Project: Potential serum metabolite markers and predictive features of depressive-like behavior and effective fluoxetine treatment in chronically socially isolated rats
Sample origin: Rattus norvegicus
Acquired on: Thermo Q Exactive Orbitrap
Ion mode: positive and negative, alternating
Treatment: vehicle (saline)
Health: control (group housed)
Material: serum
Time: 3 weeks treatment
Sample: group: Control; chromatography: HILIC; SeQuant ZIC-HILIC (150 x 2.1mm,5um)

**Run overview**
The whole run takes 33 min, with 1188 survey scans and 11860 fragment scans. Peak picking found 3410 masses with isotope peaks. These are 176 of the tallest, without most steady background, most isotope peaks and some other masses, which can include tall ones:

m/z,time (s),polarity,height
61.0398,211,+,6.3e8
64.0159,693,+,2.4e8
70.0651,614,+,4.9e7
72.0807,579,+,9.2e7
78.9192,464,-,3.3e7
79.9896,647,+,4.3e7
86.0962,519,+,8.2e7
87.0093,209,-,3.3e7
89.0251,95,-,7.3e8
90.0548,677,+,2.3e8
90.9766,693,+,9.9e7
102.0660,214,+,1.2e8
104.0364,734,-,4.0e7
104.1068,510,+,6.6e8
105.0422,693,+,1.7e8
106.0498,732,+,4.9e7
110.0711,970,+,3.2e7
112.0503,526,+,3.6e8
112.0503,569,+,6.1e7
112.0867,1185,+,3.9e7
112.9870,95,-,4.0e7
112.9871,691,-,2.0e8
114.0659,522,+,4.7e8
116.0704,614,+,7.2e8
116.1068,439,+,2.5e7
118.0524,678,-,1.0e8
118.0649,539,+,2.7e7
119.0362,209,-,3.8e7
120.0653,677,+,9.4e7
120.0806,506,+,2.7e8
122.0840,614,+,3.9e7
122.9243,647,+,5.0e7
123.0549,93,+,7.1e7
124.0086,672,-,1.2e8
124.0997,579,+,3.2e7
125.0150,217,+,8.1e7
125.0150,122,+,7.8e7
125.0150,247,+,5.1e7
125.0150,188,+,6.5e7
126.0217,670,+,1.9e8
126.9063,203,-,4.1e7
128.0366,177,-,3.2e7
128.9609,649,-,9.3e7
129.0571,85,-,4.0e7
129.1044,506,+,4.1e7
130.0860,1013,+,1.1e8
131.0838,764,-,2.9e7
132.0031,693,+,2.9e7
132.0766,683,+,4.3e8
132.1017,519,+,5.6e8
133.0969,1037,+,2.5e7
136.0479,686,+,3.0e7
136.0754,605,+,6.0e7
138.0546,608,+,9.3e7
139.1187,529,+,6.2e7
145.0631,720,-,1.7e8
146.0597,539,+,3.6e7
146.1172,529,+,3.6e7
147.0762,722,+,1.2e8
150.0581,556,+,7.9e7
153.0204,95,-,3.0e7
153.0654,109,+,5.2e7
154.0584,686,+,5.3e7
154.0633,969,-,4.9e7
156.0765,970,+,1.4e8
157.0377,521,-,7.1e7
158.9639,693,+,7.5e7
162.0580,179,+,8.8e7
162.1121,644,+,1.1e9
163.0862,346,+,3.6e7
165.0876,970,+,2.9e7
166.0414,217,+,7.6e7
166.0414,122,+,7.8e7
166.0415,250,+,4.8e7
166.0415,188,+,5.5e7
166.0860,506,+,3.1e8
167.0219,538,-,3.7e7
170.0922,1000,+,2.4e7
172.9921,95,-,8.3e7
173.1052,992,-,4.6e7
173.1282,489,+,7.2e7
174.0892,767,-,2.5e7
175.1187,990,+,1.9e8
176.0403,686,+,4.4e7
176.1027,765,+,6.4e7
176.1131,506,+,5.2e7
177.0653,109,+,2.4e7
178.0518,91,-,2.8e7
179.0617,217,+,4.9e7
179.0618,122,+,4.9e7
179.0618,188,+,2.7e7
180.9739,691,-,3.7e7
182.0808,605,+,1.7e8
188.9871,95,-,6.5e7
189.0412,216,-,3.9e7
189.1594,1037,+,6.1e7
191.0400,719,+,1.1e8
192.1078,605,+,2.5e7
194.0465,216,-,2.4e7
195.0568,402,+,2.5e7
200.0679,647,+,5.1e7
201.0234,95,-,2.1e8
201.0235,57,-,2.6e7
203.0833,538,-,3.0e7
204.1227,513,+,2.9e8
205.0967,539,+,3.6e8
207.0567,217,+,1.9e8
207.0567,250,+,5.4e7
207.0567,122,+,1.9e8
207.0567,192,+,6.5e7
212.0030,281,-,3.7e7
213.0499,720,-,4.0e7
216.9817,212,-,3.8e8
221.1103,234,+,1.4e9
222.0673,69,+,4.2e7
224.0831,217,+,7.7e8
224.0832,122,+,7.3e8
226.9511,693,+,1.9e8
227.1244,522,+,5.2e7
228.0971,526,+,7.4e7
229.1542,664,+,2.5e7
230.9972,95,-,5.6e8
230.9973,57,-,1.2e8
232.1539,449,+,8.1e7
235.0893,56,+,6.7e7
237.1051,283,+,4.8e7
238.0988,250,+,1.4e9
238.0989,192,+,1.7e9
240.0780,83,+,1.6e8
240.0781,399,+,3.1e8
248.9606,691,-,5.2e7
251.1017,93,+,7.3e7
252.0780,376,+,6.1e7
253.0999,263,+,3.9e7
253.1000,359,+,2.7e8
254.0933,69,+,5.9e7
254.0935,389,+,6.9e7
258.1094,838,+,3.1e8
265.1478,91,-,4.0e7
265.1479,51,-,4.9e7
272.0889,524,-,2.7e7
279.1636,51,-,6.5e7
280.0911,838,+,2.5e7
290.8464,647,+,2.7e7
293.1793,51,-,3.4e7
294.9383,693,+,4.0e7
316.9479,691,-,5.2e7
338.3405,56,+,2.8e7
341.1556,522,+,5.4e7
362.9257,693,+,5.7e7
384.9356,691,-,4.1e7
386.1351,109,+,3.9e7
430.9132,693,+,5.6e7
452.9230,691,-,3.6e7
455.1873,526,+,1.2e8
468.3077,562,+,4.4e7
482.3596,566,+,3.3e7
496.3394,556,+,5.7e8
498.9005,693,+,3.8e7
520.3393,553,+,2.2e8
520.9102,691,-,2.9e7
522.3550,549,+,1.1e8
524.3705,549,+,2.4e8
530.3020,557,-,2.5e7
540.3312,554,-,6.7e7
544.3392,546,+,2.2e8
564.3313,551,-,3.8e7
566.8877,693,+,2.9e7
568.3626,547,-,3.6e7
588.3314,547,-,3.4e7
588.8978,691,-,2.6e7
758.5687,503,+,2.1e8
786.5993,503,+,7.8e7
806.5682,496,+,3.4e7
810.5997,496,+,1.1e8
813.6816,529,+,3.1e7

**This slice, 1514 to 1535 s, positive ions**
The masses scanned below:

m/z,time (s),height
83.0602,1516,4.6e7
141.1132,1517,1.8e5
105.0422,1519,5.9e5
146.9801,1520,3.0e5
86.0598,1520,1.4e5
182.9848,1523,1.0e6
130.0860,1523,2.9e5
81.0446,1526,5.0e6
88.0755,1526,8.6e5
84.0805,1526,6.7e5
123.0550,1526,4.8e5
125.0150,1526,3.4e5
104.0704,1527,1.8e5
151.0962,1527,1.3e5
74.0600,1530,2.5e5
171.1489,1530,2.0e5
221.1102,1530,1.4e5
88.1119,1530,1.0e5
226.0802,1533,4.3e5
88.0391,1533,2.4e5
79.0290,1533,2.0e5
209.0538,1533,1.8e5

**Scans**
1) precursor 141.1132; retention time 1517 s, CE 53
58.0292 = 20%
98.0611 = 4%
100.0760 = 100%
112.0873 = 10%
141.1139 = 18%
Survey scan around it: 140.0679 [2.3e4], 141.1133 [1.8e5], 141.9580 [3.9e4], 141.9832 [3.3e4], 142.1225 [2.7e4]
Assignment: Ion formula probably C6H13N4+. Some main peaks are unassigned, so the spectrum may be mixed.

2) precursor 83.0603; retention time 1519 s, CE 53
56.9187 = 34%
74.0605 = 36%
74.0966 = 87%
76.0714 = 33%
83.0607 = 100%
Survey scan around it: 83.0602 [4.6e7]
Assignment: Ion formula probably C4H7N2+. Some main peaks are unassigned, so the spectrum may be mixed.

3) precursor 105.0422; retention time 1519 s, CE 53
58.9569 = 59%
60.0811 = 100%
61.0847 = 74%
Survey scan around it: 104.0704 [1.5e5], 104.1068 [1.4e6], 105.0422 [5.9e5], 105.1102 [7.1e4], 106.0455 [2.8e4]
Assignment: Ion formula probably C4H6N2Na+. Another ion of the same compound would help confirm this.

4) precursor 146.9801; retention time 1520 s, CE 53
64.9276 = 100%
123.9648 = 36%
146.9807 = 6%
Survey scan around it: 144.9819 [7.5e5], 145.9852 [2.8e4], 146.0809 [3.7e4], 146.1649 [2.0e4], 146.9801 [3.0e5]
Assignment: Likely inorganic or metal-containing ion.

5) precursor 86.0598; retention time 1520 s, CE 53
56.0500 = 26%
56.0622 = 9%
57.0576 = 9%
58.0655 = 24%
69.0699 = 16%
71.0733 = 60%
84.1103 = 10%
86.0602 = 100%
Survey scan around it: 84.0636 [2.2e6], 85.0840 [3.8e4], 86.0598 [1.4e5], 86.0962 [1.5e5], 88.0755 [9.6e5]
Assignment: Assigned ions: 58.0655 C3H8N+, 56.0500 C3H6N+. Likely formula C4H7NO ([M+H]+, ion C4H8NO+). The spectrum may be mixed.

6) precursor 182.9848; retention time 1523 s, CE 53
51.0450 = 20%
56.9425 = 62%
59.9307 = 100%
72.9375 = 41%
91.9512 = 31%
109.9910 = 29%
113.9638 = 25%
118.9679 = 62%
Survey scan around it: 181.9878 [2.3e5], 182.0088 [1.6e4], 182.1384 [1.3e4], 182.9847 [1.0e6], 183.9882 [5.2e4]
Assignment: Likely inorganic or metal-containing ion.

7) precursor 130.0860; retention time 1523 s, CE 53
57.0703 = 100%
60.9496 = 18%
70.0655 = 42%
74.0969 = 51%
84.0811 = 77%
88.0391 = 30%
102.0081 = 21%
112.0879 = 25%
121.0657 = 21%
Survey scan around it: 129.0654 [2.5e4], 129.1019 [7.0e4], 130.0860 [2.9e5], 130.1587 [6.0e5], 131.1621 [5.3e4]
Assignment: Likely formula C6H11NO2 ([M+H]+, ion C6H12NO2+). The spectrum may be mixed.
Possible structures for C6H11NO2 [M+H]+ (probability): 2-iminohexanoic acid, CCCCC(=N)C(=O)O, p=0.04 | 2-imino-3-methylpentanoic acid, CCC(C)C(=N)C(=O)O, p=0.04 | Pipecolic acid, O=C(O)C1CCCCN1, p=0.03 | none of these, p=0.89

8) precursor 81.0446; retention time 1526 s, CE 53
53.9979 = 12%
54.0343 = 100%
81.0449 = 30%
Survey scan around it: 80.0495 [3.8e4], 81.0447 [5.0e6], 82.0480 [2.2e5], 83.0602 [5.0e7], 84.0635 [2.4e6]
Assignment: Likely formula C4H4N2 ([M+H]+, ion C4H5N2+).
Possible structures for C4H4N2 [M+H]+ (probability): Pyrimidine, c1cncnc1, p=0.29 | Pyridazine, c1ccnnc1, p=0.07 | Pyrazine, c1cnccn1, p=0.07 | none of these, p=0.57

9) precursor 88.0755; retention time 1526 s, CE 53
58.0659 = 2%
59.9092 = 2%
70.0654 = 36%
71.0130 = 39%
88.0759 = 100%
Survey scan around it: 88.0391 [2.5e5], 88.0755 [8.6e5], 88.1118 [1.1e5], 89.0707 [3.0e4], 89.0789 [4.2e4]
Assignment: Likely formula C4H9NO ([M+H]+, ion C4H10NO+).

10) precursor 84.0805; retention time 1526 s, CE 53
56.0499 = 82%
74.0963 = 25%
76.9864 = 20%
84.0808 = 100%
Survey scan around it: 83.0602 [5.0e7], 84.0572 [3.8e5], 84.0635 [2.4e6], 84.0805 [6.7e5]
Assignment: Likely formula C5H9N ([M+H]+, ion C5H10N+). The spectrum may be mixed.
Possible structures for C5H9N [M+H]+ (probability): Pentanenitrile, CCCCC#N, p=0.17 | 2-Methylbutyronitrile, CCC(C)C#N, p=0.05 | none of these, p=0.78

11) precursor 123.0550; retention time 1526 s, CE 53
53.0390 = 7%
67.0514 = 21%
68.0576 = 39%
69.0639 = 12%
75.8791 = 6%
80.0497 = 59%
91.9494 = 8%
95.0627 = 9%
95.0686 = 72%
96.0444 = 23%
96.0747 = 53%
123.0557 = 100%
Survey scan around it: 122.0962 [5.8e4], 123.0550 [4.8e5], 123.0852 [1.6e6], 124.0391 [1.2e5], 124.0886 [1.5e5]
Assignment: Fragments: 96.0444 C5H6NO+, 80.0497 C5H6N+, 53.0390 C4H5+. The ion is C6H7N2O+. The spectrum may be mixed.

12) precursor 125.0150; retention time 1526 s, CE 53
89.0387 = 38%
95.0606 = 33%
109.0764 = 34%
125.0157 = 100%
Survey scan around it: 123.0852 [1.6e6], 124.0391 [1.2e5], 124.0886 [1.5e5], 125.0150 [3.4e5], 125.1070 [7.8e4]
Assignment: Ion formula probably C7H6Cl+. A better scan would help confirm this.

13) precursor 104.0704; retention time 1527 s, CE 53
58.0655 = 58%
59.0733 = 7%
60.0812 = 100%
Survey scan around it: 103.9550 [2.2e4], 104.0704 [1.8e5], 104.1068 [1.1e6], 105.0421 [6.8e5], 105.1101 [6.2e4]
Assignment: Assigned product ions: 60.0812 C3H10N+, 58.0655 C3H8N+. Likely formula C4H9NO2 ([M+H]+, ion C4H10NO2+). The spectrum may be mixed.

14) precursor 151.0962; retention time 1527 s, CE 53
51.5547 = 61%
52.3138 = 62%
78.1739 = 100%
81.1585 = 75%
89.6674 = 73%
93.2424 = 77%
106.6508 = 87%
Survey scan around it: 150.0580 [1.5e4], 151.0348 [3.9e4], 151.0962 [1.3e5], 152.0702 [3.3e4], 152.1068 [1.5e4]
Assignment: The ion is C6H15O4+. A better scan would help confirm this. Some main peaks are unassigned, so the spectrum may be mixed.

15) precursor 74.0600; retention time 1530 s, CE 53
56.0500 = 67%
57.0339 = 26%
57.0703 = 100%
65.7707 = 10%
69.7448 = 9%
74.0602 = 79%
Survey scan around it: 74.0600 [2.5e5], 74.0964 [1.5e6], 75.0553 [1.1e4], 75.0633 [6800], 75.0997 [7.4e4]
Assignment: Likely formula C3H7NO ([M+H]+, ion C3H8NO+). The spectrum may be mixed.

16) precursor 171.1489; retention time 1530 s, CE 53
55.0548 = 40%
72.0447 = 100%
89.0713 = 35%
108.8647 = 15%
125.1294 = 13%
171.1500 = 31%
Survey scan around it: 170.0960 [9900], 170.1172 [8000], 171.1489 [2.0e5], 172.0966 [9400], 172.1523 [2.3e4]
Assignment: Assigned product ions: 72.0447 C3H6NO+, 55.0548 C4H7+. Likely formula C9H18N2O ([M+H]+, ion C9H19N2O+). Likely class: Organic carbonic acids and derivatives.
Possible structures for C9H18N2O [M+H]+ (probability): 3-Cyclohexyl-1,1-dimethylurea, CN(C)C(=O)NC1CCCCC1, p=0.28 | 1-Cyclohexyl-3-ethylurea, CCNC(=O)NC1CCCCC1, p=0.07 | none of these, p=0.65

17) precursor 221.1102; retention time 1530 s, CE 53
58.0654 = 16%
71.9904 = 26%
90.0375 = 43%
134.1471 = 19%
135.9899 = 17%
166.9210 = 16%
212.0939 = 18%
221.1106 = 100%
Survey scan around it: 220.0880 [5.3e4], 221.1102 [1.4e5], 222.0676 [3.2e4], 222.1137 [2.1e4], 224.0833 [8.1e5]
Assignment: [M+H]+ of C12H16N2S; best candidate, uncertain: Xylazine, Cc1cccc(C)c1NC1=NCCCS1.
Possible structures for C12H16N2S [M+H]+ (probability): Xylazine, Cc1cccc(C)c1NC1=NCCCS1, p=0.64 | none of these, p=0.36

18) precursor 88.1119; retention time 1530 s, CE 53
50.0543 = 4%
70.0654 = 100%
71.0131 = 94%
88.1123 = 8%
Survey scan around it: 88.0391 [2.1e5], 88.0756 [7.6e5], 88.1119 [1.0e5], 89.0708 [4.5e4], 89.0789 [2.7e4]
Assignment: The ion is C5H14N+. The spectrum may be mixed.

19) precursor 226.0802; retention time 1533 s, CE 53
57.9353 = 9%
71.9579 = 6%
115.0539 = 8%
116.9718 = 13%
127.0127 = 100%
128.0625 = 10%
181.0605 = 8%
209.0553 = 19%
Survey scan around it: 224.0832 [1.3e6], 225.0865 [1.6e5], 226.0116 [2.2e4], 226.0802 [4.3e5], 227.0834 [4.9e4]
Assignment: The ion is C12H15ClNO+. What was isolated is the M+2 isotope of that ion.

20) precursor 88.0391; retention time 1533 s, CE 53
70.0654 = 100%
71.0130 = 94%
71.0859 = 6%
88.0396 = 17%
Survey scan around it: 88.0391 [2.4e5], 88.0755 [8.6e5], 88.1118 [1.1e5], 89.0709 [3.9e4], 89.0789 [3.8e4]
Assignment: The ion is C3H6NO2+. The spectrum may be mixed.

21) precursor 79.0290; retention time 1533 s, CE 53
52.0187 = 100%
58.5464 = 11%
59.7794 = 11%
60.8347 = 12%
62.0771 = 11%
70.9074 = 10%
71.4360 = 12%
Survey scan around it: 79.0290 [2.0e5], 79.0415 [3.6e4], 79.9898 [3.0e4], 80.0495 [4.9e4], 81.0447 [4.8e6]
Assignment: Likely formula C4H2N2 ([M+H]+, ion C4H3N2+).
Possible structures for C4H2N2 [M+H]+ (probability): fumaronitrile, N#CC=CC#N, p=0.13 | none of these, p=0.87

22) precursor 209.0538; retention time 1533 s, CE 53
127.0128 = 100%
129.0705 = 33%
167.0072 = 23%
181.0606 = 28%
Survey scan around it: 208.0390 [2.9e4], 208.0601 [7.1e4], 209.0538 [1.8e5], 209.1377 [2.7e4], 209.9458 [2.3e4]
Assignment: The ion is C12H12ClO+. What was isolated is the M+2 isotope of that ion.

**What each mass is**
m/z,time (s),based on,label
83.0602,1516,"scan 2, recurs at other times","tentatively C4H7N2+ (the spectrum may be mixed) (perhaps background, or a peak's tail)"
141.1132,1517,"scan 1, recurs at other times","tentatively C6H13N4+ (the spectrum may be mixed) (perhaps background, or a peak's tail)"
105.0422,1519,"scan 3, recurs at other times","tentatively C4H6N2Na+ (perhaps background, or a peak's tail)"
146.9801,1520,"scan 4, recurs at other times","probably an inorganic or metal-containing ion (perhaps background, or a peak's tail)"
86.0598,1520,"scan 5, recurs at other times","probably C4H7NO [M+H]+ (the spectrum may be mixed) (perhaps background, or a peak's tail)"
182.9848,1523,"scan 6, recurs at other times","probably an inorganic or metal-containing ion (perhaps background, or a peak's tail)"
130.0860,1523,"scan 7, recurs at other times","probably C6H11NO2 [M+H]+ (the spectrum may be mixed) (perhaps background, or a peak's tail)"
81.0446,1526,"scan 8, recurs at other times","probably C4H4N2 [M+H]+ (perhaps background, or a peak's tail)"
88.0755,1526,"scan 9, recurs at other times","probably C4H9NO [M+H]+ (perhaps background, or a peak's tail)"
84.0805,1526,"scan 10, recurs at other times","probably C5H9N [M+H]+ (the spectrum may be mixed) (perhaps background, or a peak's tail)"
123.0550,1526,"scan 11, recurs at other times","probably C6H7N2O+ (the spectrum may be mixed) (perhaps background, or a peak's tail)"
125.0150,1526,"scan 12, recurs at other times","tentatively C7H6Cl+ (perhaps background, or a peak's tail)"
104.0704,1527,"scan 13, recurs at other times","probably C4H9NO2 [M+H]+ (the spectrum may be mixed) (perhaps background, or a peak's tail)"
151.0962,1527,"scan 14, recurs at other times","probably C6H15O4+ (the spectrum may be mixed) (perhaps background, or a peak's tail)"
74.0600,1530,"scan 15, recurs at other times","probably C3H7NO [M+H]+ (the spectrum may be mixed) (perhaps background, or a peak's tail)"
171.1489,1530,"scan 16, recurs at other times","probably C9H18N2O [M+H]+ (perhaps background, or a peak's tail)"
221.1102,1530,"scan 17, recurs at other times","tentatively Xylazine, C12H16N2S [M+H]+ (perhaps background, or a peak's tail)"
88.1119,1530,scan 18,probably C5H14N+ (the spectrum may be mixed)
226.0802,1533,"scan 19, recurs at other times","perhaps an isotope peak of C12H15ClNO+ (perhaps background, or a peak's tail)"
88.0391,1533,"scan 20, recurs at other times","probably C3H6NO2+ (the spectrum may be mixed) (perhaps background, or a peak's tail)"
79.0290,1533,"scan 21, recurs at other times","probably C4H2N2 [M+H]+ (perhaps background, or a peak's tail)"
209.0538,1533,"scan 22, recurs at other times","perhaps an isotope peak of C12H12ClO+ (perhaps background, or a peak's tail)"